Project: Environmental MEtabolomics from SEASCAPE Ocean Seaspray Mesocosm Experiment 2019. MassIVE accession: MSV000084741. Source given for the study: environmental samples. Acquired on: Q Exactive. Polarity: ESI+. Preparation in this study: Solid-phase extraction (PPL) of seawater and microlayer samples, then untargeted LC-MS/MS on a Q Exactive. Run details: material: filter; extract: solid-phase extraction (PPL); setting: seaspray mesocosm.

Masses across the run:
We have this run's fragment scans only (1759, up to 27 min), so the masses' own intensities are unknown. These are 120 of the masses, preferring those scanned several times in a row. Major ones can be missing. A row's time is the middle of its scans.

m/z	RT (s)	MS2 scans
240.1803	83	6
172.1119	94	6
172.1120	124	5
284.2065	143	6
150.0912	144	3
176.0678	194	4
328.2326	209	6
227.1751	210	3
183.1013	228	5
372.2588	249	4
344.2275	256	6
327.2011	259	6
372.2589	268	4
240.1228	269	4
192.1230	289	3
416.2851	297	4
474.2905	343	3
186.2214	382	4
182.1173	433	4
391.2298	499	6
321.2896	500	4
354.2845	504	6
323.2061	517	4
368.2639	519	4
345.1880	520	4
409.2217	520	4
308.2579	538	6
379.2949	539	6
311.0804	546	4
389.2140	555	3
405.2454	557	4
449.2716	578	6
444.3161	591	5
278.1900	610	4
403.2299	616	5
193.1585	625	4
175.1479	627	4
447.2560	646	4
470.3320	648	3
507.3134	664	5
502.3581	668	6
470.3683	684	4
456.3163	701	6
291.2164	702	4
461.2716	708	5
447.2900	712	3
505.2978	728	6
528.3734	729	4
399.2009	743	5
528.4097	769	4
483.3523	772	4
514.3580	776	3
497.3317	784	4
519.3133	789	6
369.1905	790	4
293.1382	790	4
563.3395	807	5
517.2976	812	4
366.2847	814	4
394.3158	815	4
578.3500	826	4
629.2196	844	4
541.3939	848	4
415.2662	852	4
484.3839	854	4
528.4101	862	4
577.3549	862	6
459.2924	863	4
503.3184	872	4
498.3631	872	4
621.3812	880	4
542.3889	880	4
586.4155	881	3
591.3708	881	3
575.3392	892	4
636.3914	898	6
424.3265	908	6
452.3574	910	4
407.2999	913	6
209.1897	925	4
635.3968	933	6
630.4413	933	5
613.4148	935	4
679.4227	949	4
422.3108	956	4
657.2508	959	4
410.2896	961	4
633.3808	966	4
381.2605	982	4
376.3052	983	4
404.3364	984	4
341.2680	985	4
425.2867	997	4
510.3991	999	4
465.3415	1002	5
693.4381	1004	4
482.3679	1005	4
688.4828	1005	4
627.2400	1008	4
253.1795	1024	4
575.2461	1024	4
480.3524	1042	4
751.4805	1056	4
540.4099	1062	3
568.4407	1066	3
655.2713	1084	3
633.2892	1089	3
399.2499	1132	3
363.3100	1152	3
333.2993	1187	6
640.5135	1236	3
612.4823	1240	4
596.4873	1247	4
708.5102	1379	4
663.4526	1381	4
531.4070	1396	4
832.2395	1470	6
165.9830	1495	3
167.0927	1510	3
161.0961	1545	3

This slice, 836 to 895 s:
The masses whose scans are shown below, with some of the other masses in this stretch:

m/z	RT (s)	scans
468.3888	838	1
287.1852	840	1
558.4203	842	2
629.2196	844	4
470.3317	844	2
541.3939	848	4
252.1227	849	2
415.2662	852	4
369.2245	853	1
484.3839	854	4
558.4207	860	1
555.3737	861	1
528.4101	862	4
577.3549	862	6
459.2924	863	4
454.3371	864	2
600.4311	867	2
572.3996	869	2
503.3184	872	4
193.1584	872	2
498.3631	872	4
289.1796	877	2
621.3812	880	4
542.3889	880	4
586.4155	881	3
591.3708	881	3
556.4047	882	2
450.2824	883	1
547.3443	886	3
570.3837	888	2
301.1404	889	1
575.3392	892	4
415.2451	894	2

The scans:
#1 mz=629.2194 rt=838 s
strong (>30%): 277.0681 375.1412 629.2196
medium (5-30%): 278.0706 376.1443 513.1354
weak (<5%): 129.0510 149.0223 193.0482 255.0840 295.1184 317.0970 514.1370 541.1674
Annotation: C30H38NaO13+; most likely C30H38O13 as [M+Na]+. No structure assigned. Confidence 0.98.
Fragment ions:
  629.2196 = C30H38NaO13+ precursor
  513.1354 = C24H26NaO11+
  375.1412 = C18H24NaO7+
  277.0681 = C12H14NaO6+

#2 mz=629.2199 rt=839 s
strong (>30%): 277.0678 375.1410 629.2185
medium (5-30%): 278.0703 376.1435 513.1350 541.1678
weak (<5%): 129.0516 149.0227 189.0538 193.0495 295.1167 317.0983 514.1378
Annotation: C30H38NaO13+; most likely C30H38O13 as [M+Na]+. No structure assigned. Confidence 0.98.
Fragment ions:
  629.2185 = C30H38NaO13+ precursor
  513.1350 = C24H26NaO11+
  375.1410 = C18H24NaO7+
  277.0678 = C12H14NaO6+
  149.0227 = C8H5O3+

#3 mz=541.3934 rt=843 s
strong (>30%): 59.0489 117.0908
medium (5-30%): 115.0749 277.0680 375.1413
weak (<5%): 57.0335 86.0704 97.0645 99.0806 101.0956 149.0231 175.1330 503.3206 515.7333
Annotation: C27H56O10, seen as [M+H]+. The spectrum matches PPG (9), CC(O)COC(C)COC(C)COC(C)COC(C)COC(C)COC(C)COC(C)COC(C)CO (MSI level 2). Class: Organooxygen compounds.
Fragment ions:
  175.1330 = C9H19O3+
  117.0908 = C6H13O2+
  115.0749 = C6H11O2+
  101.0956 = C6H13O+
  99.0806 = C6H11O+
  59.0489 = C3H7O+
  57.0335 = C3H5O+

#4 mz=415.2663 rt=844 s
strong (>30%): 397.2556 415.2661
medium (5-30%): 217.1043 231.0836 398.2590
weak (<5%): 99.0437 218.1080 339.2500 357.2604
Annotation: C20H40NaO7+; most likely C20H40O7 as [M+Na]+. No structure assigned. Confidence 0.99.
Fragment ions:
  415.2661 = C20H40NaO7+ precursor
  397.2556 = C20H38NaO6+ loss of H2O
  231.0836 = C8H16NaO6+
  217.1043 = C8H18NaO5+

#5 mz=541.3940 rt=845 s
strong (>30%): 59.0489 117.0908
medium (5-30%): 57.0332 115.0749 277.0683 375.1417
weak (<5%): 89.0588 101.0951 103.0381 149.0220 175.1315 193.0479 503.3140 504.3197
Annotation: Putatively PPG (9) (C27H56O10, [M+H]+): CC(O)COC(C)COC(C)COC(C)COC(C)COC(C)COC(C)COC(C)COC(C)CO. (Organic oxygen compounds > Organooxygen compounds).
Fragment ions:
  117.0908 = C6H13O2+
  115.0749 = C6H11O2+
  101.0951 = C6H13O+
  59.0489 = C3H7O+
  57.0332 = C3H5O+

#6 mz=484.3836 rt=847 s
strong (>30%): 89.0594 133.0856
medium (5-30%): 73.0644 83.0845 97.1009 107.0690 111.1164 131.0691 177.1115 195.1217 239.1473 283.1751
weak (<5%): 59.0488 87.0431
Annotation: C24H54NO8+; most likely C24H50O8 as [M+NH4]+. No structure assigned. Confidence 0.96.
Fragment ions:
  283.1751 = C12H27O7+
  195.1217 = C8H19O5+
  177.1115 = C8H17O4+
  133.0856 = C6H13O3+
  131.0691 = C6H11O3+
  111.1164 = C8H15+
  97.1009 = C7H13+
  89.0594 = C4H9O2+
  87.0431 = C4H7O2+
  83.0845 = C6H11+
  73.0644 = C4H9O+
  59.0488 = C3H7O+
Chance of each structure for C24H50O8 [M+NH4]+:
  OCCCCCCCCCCCCOCCOCCOCCOCCOCCOCCO (26%)
  CCCCCCCCCCC(O)COCCOCCOCCOCCOCCOCCO (6%)
  something else (68%)

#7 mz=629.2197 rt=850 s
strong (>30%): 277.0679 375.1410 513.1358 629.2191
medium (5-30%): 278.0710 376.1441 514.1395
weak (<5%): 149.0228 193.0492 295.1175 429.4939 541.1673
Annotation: C30H38NaO13+; most likely C30H38O13 as [M+Na]+. No structure assigned. Confidence 0.98.
Fragment ions:
  629.2191 = C30H38NaO13+ precursor
  513.1358 = C24H26NaO11+
  375.1410 = C18H24NaO7+
  277.0679 = C12H14NaO6+

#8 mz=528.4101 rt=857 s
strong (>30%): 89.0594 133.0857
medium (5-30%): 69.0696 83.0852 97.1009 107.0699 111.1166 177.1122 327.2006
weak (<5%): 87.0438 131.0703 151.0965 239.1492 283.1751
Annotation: C26H58NO9+; most likely C26H54O9 as [M+NH4]+. No structure assigned. Confidence 0.99.
Fragment ions:
  327.2006 = C14H31O8+
  177.1122 = C8H17O4+
  133.0857 = C6H13O3+
  111.1166 = C8H15+
  107.0699 = C4H11O3+
  97.1009 = C7H13+
  89.0594 = C4H9O2+
  87.0438 = C4H7O2+
  83.0852 = C6H11+
  69.0696 = C5H9+
Chance of each structure for C26H54O9 [M+NH4]+:
  CCCCCCCCCCC(O)COCCOCCOCCOCCOCCOCCOCCO (15%)
  OCCCCCCCCCCCCOCCOCCOCCOCCOCCOCCOCCO (in silico) (5%)
  CCCCCCCCCCCC(O)OCCOCCOCCOCCOCCOCCOCCO (in silico) (3%)
  something else (77%)

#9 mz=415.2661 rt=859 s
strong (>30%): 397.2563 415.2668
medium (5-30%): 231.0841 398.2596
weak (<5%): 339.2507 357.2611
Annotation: C20H40NaO7+; most likely C20H40O7 as [M+Na]+. No structure assigned. Confidence 0.99.
Fragment ions:
  415.2668 = C20H40NaO7+ precursor
  397.2563 = C20H38NaO6+ loss of H2O
  231.0841 = C8H16NaO6+

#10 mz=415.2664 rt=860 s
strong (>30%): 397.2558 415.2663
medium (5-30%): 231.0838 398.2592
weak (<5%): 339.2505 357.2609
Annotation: C20H40NaO7+; most likely C20H40O7 as [M+Na]+. No structure assigned. Confidence 0.99.
Fragment ions:
  415.2663 = C20H40NaO7+ precursor
  397.2558 = C20H38NaO6+ loss of H2O
  231.0838 = C8H16NaO6+

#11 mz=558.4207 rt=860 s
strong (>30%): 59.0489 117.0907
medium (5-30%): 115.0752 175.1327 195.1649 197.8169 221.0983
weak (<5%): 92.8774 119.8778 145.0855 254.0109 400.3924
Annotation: Best structure, with high confidence: PPG (9), CC(O)COC(C)COC(C)COC(C)COC(C)COC(C)COC(C)COC(C)COC(C)CO (C27H56O10, [M+NH4]+). Confidence 0.95. Likely class: Organooxygen compounds.
Fragment ions:
  175.1327 = C9H19O3+
  145.0855 = C7H13O3+
  117.0907 = C6H13O2+
  115.0752 = C6H11O2+
  59.0489 = C3H7O+
Chance of each structure for C27H56O10 [M+NH4]+:
  PPG (9), CC(O)COC(C)COC(C)COC(C)COC(C)COC(C)COC(C)COC(C)COC(C)CO (95%)
  something else (5%)

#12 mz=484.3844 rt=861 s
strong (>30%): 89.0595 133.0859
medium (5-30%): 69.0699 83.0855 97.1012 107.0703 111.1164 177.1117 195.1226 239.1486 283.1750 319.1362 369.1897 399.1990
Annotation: C24H54NO8+; most likely C24H50O8 as [M+NH4]+. No structure assigned. Confidence 0.96.
Fragment ions:
  283.1750 = C12H27O7+
  239.1486 = C10H23O6+
  195.1226 = C8H19O5+
  177.1117 = C8H17O4+
  133.0859 = C6H13O3+
  111.1164 = C8H15+
  107.0703 = C4H11O3+
  97.1012 = C7H13+
  89.0595 = C4H9O2+
  83.0855 = C6H11+
  69.0699 = C5H9+
Chance of each structure for C24H50O8 [M+NH4]+:
  OCCCCCCCCCCCCOCCOCCOCCOCCOCCOCCO (26%)
  CCCCCCCCCCC(O)COCCOCCOCCOCCOCCOCCO (6%)
  something else (68%)

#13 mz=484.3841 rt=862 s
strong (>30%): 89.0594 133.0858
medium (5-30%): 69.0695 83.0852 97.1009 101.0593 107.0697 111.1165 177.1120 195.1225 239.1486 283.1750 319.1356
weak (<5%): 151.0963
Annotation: C24H54NO8+; most likely C24H50O8 as [M+NH4]+. No structure assigned. Confidence 0.97.
Fragment ions:
  283.1750 = C12H27O7+
  239.1486 = C10H23O6+
  195.1225 = C8H19O5+
  177.1120 = C8H17O4+
  151.0963 = C6H15O4+
  133.0858 = C6H13O3+
  111.1165 = C8H15+
  107.0697 = C4H11O3+
  101.0593 = C5H9O2+
  97.1009 = C7H13+
  89.0594 = C4H9O2+
  83.0852 = C6H11+
  69.0695 = C5H9+
Chance of each structure for C24H50O8 [M+NH4]+:
  OCCCCCCCCCCCCOCCOCCOCCOCCOCCOCCO (26%)
  CCCCCCCCCCC(O)COCCOCCOCCOCCOCCOCCO (6%)
  something else (68%)

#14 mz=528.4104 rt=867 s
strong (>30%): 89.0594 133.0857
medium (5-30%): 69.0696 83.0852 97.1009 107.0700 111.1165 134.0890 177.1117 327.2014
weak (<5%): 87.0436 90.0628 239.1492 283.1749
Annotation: C26H58NO9+; most likely C26H54O9 as [M+NH4]+. No structure assigned. Confidence 0.99.
Fragment ions:
  327.2014 = C14H31O8+
  177.1117 = C8H17O4+
  133.0857 = C6H13O3+
  111.1165 = C8H15+
  107.0700 = C4H11O3+
  97.1009 = C7H13+
  89.0594 = C4H9O2+
  83.0852 = C6H11+
  69.0696 = C5H9+
Chance of each structure for C26H54O9 [M+NH4]+:
  CCCCCCCCCCC(O)COCCOCCOCCOCCOCCOCCOCCO (15%)
  OCCCCCCCCCCCCOCCOCCOCCOCCOCCOCCOCCO (in silico) (5%)
  CCCCCCCCCCCC(O)OCCOCCOCCOCCOCCOCCOCCO (in silico) (3%)
  something else (77%)

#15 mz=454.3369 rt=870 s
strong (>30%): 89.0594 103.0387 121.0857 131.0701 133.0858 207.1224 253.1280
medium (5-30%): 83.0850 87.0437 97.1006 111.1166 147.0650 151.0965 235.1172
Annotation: C22H48NO8+; most likely C22H44O8 as [M+NH4]+. No structure assigned. Confidence 0.98.
Fragment ions:
  253.1280 = C10H21O7+
  235.1172 = C10H19O6+
  207.1224 = C9H19O5+
  151.0965 = C6H15O4+
  147.0650 = C6H11O4+
  133.0858 = C6H13O3+
  131.0701 = C6H11O3+
  121.0857 = C5H13O3+
  111.1166 = C8H15+
  103.0387 = C4H7O3+
  97.1006 = C7H13+
  89.0594 = C4H9O2+
  87.0437 = C4H7O2+
  83.0850 = C6H11+
Chance of each structure for C22H44O8 [M+NH4]+:
  O=C(COCCOCCOCCOCCO)OCCCCCCCCCCCCO (in silico) (14%)
  something else (86%)

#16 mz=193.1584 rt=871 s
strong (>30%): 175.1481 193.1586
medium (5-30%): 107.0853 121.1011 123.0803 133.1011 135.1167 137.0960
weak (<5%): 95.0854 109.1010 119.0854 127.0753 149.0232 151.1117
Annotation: C13H21O+; most likely C13H20O as [M+H]+. No structure assigned. Confidence 0.80.
Fragment ions:
  193.1586 = C13H21O+ precursor
  175.1481 = C13H19+ loss of H2O
  151.1117 = C10H15O+ loss of C3H6
  137.0960 = C9H13O+ loss of C4H8
  135.1167 = C10H15+ loss of C3H6O
  133.1011 = C10H13+ loss of C3H8O
  123.0803 = C8H11O+ loss of C5H10
  121.1011 = C9H13+ loss of C4H8O
  119.0854 = C9H11+ loss of C4H10O
  109.1010 = C8H13+ loss of C5H8O
  107.0853 = C8H11+ loss of C5H10O
Chance of each structure for C13H20O [M+H]+:
  beta-ionone, CC(=O)C=CC1=C(C)CCCC1(C)C (26%)
  something else (74%)

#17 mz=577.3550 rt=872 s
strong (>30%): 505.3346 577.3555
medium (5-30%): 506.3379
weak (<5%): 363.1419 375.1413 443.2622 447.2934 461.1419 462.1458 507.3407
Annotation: C27H54NaO11+; most likely C27H54O11 as [M+Na]+. No structure assigned. Another ion of the same compound would help confirm this. Confidence 0.92.
Fragment ions:
  577.3555 = C27H54NaO11+ precursor
  505.3346 = C24H50NaO9+ loss of C3H4O2

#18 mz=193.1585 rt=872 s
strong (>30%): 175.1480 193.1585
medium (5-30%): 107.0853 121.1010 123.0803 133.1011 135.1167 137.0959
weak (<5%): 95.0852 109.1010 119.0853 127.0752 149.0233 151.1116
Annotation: C13H21O+; most likely C13H20O as [M+H]+. No structure assigned. Confidence 0.80.
Fragment ions:
  193.1585 = C13H21O+ precursor
  175.1480 = C13H19+ loss of H2O
  151.1116 = C10H15O+ loss of C3H6
  137.0959 = C9H13O+ loss of C4H8
  135.1167 = C10H15+ loss of C3H6O
  133.1011 = C10H13+ loss of C3H8O
  123.0803 = C8H11O+ loss of C5H10
  121.1010 = C9H13+ loss of C4H8O
  119.0853 = C9H11+ loss of C4H10O
  109.1010 = C8H13+ loss of C5H8O
  107.0853 = C8H11+ loss of C5H10O
  95.0852 = C7H11+ loss of C6H10O
Chance of each structure for C13H20O [M+H]+:
  beta-ionone, CC(=O)C=CC1=C(C)CCCC1(C)C (26%)
  something else (74%)

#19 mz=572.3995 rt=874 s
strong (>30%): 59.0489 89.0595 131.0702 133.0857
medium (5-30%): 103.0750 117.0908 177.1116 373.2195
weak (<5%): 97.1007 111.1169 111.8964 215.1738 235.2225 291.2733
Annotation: C27H58NO11+; most likely C27H54O11 as [M+NH4]+. No structure assigned. Confidence 0.98.
Fragment ions:
  177.1116 = C8H17O4+
  133.0857 = C6H13O3+
  131.0702 = C6H11O3+
  117.0908 = C6H13O2+
  103.0750 = C5H11O2+
  97.1007 = C7H13+
  89.0595 = C4H9O2+
  59.0489 = C3H7O+

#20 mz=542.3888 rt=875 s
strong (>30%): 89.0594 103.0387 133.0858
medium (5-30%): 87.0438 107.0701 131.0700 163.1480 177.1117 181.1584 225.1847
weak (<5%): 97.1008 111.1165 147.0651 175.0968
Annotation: C26H56NO10+; most likely C26H52O10 as [M+NH4]+. No structure assigned. Confidence 0.90.
Fragment ions:
  225.1847 = C14H25O2+
  181.1584 = C12H21O+
  177.1117 = C8H17O4+
  175.0968 = C8H15O4+
  163.1480 = C12H19+
  147.0651 = C6H11O4+
  133.0858 = C6H13O3+
  131.0700 = C6H11O3+
  111.1165 = C8H15+
  107.0701 = C4H11O3+
  103.0387 = C4H7O3+
  97.1008 = C7H13+
  89.0594 = C4H9O2+
  87.0438 = C4H7O2+

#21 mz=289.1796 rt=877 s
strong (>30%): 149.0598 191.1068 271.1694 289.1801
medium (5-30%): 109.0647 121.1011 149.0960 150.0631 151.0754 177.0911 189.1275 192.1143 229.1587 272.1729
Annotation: Ion formula C18H25O3+; adduct and structure open. Confidence 1.00.
Fragment ions:
  289.1801 = C18H25O3+ precursor
  271.1694 = C18H23O2+ loss of H2O
  229.1587 = C16H21O+ loss of C2H4O2
  192.1143 = C12H16O2+•
  191.1068 = C12H15O2+ loss of C6H10O
  189.1275 = C13H17O+
  177.0911 = C11H13O2+
  151.0754 = C9H11O2+
  149.0960 = C10H13O+
  149.0598 = C9H9O2+
  121.1011 = C9H13+
  109.0647 = C7H9O+

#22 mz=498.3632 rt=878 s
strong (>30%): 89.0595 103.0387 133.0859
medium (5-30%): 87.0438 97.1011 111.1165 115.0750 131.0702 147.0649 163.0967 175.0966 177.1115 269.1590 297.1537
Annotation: C24H52NO9+; most likely C24H48O9 as [M+NH4]+. No structure assigned. Confidence 0.98.
Fragment ions:
  297.1537 = C12H25O8+
  269.1590 = C11H25O7+
  177.1115 = C8H17O4+
  175.0966 = C8H15O4+
  163.0967 = C7H15O4+
  147.0649 = C6H11O4+
  133.0859 = C6H13O3+
  131.0702 = C6H11O3+
  115.0750 = C6H11O2+
  111.1165 = C8H15+
  103.0387 = C4H7O3+
  97.1011 = C7H13+
  89.0595 = C4H9O2+
  87.0438 = C4H7O2+
Chance of each structure for C24H48O9 [M+NH4]+:
  O=C(COCCOCCOCCOCCOCCO)OCCCCCCCCCCCCO (in silico) (11%)
  something else (89%)

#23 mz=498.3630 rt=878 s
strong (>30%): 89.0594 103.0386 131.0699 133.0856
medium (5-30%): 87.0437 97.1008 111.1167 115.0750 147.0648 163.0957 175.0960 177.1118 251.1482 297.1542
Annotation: C24H52NO9+; most likely C24H48O9 as [M+NH4]+. No structure assigned. Confidence 0.98.
Fragment ions:
  297.1542 = C12H25O8+
  251.1482 = C11H23O6+
  177.1118 = C8H17O4+
  175.0960 = C8H15O4+
  163.0957 = C7H15O4+
  147.0648 = C6H11O4+
  133.0856 = C6H13O3+
  131.0699 = C6H11O3+
  115.0750 = C6H11O2+
  111.1167 = C8H15+
  103.0386 = C4H7O3+
  97.1008 = C7H13+
  89.0594 = C4H9O2+
  87.0437 = C4H7O2+
Chance of each structure for C24H48O9 [M+NH4]+:
  O=C(COCCOCCOCCOCCOCCO)OCCCCCCCCCCCCO (in silico) (11%)
  something else (89%)

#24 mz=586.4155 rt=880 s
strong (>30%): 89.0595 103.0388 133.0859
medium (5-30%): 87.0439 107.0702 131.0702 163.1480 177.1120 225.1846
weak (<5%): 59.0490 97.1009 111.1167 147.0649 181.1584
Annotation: C28H60NO11+; most likely C28H56O11 as [M+NH4]+. No structure assigned. Confidence 0.96.
Fragment ions:
  225.1846 = C14H25O2+
  181.1584 = C12H21O+
  177.1120 = C8H17O4+
  163.1480 = C12H19+
  133.0859 = C6H13O3+
  131.0702 = C6H11O3+
  111.1167 = C8H15+
  107.0702 = C4H11O3+
  103.0388 = C4H7O3+
  97.1009 = C7H13+
  89.0595 = C4H9O2+
  87.0439 = C4H7O2+

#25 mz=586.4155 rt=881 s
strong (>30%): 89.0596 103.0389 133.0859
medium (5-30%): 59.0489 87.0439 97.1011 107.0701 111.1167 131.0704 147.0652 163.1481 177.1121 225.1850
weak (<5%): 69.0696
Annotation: C28H60NO11+; most likely C28H56O11 as [M+NH4]+. No structure assigned. Confidence 0.94.
Fragment ions:
  225.1850 = C14H25O2+
  177.1121 = C8H17O4+
  163.1481 = C12H19+
  147.0652 = C6H11O4+
  133.0859 = C6H13O3+
  131.0704 = C6H11O3+
  111.1167 = C8H15+
  107.0701 = C4H11O3+
  103.0389 = C4H7O3+
  97.1011 = C7H13+
  89.0596 = C4H9O2+
  87.0439 = C4H7O2+
  69.0696 = C5H9+
  59.0489 = C3H7O+

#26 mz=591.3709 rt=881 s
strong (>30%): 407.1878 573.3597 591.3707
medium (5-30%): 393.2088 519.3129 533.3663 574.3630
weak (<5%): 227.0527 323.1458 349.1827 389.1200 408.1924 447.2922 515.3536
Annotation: Appears at about the same time as scan 24, and together they fit one molecule, C28H56O11, as [M+NH4]+ there and [M+Na]+ here. The ion is then C28H56NaO11+.
Fragment ions:
  591.3707 = C28H56NaO11+ precursor
  573.3597 = C28H54NaO10+ loss of H2O
  519.3129 = C24H48NaO10+ loss of C4H8O
  515.3536 = C26H52NaO8+ loss of C2H4O3
  447.2922 = C21H44NaO8+
  407.1878 = C16H32NaO10+
  393.2088 = C16H34NaO9+
  349.1827 = C14H30NaO8+

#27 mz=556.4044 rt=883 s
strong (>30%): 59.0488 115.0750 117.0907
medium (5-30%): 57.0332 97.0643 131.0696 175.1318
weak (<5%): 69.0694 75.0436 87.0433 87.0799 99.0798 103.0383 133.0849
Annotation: C27H58NO10+; most likely C27H54O10 as [M+NH4]+. No structure assigned. Confidence 0.95. Likely class: Organooxygen compounds.
Fragment ions:
  175.1318 = C9H19O3+
  133.0849 = C6H13O3+
  131.0696 = C6H11O3+
  117.0907 = C6H13O2+
  115.0750 = C6H11O2+
  97.0643 = C6H9O+
  69.0694 = C5H9+
  59.0488 = C3H7O+
  57.0332 = C3H5O+
Chance of each structure for C27H54O10 [M+NH4]+:
  CC(O)COC(C)COC(C)COC(C)COC(C)COC(C)COC(C)COC(C)COCC1CO1 (in silico) (11%)
  CC(CO)OCC(C)OCC(C)OCC(C)OCC(C)OCC(C)OCC(C)OCC(C)OCC1CO1 (in silico) (3%)
  something else (86%)

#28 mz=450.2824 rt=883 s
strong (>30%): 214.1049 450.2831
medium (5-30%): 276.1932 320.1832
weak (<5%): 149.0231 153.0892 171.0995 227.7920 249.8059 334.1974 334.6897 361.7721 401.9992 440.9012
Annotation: C23H41NNaO6+; most likely C23H41NO6 as [M+Na]+. No structure assigned. Confidence 0.82.
Fragment ions:
  450.2831 = C23H41NNaO6+ precursor
  320.1832 = C16H27NNaO4+
  276.1932 = C15H27NNaO2+
  214.1049 = C8H17NNaO4+
  171.0995 = C7H16NaO3+

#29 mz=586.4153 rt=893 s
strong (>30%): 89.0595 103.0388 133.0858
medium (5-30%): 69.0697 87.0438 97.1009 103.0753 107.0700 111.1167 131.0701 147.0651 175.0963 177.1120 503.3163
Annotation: [M+NH4]+ of C28H56O11; a weak lead is CCCCCCCCCCOCCOCCOCCOCCOCCOCCOCCOCCOCC(=O)O or something close to it. Confidence 0.58.
Fragment ions:
  177.1120 = C8H17O4+
  175.0963 = C8H15O4+
  147.0651 = C6H11O4+
  133.0858 = C6H13O3+
  131.0701 = C6H11O3+
  111.1167 = C8H15+
  107.0700 = C4H11O3+
  103.0753 = C5H11O2+
  103.0388 = C4H7O3+
  97.1009 = C7H13+
  89.0595 = C4H9O2+
  87.0438 = C4H7O2+
  69.0697 = C5H9+

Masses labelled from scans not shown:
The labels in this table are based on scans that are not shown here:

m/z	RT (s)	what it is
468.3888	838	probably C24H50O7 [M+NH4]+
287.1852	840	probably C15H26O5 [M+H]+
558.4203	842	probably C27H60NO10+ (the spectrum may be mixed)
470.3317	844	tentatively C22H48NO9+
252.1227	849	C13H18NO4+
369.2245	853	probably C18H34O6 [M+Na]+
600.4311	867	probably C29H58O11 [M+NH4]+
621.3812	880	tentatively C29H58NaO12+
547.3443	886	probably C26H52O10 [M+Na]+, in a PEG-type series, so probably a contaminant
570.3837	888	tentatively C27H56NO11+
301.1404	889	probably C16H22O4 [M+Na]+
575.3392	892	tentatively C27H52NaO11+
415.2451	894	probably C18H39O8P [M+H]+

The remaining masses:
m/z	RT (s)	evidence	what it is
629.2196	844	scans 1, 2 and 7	probably C30H38O13 [M+Na]+
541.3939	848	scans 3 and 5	putatively PPG (9), C27H56O10 [M+H]+, usually a lab contaminant
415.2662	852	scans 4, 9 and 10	probably C20H40O7 [M+Na]+, in a PEG-type series, so probably a contaminant
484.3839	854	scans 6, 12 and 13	probably C24H50O8 [M+NH4]+
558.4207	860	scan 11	PPG (9), C27H56O10 [M+NH4]+, usually a lab contaminant
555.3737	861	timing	probably [M+H]+ of the molecule that gives 577.3549 (C27H54O11)
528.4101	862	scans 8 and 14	probably C26H54O9 [M+NH4]+
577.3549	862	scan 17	probably C27H54O11 [M+Na]+
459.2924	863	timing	probably [M+Na]+ of the molecule that gives 454.3371 (C22H44O8), in a PEG-type series, so probably a contaminant
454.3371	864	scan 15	probably C22H44O8 [M+NH4]+, in a PEG-type series, so probably a contaminant
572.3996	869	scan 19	probably C27H54O11 [M+NH4]+
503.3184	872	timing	probably [M+Na]+ of the molecule that gives 498.3631 (C24H48O9), in a PEG-type series, so probably a contaminant
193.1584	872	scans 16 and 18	probably C13H20O [M+H]+
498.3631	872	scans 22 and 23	probably C24H48O9 [M+NH4]+, in a PEG-type series, so probably a contaminant
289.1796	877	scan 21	C18H25O3+
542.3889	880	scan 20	probably C26H52O10 [M+NH4]+, in a PEG-type series, so probably a contaminant
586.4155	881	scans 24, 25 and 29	tentatively CCCCCCCCCCOCCOCCOCCOCCOCCOCCOCCOCCOCC(=O)O or an isomer, C28H56O11 [M+NH4]+, usually a lab contaminant
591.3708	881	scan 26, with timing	probably [M+Na]+ of the molecule that gives 586.4155 (tentatively CCCCCCCCCCOCCOCCOCCOCCOCCOCCOCCOCCOCC(=O)O or an isomer), usually a lab contaminant
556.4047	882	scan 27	probably C27H54O10 [M+NH4]+
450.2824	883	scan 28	probably C23H41NO6 [M+Na]+

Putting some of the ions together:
- At 862 s, 2 masses probably come from one molecule, C27H54O11: 577.3549 [M+Na]+ and 555.3737 [M+H]+.
- At 864 s, 2 masses probably come from one molecule, C22H44O8, in a PEG-type series, so probably a contaminant: 454.3371 [M+NH4]+ and 459.2924 [M+Na]+.
- At 872 s, 2 masses probably come from one molecule, C24H48O9, in a PEG-type series, so probably a contaminant: 498.3631 [M+NH4]+ and 503.3184 [M+Na]+.
- At 881 s, 2 masses probably come from one molecule, tentatively CCCCCCCCCCOCCOCCOCCOCCOCCOCCOCCOCCOCC(=O)O or an isomer (C28H56O11), usually a lab contaminant: 586.4155 [M+NH4]+ and 591.3708 [M+Na]+.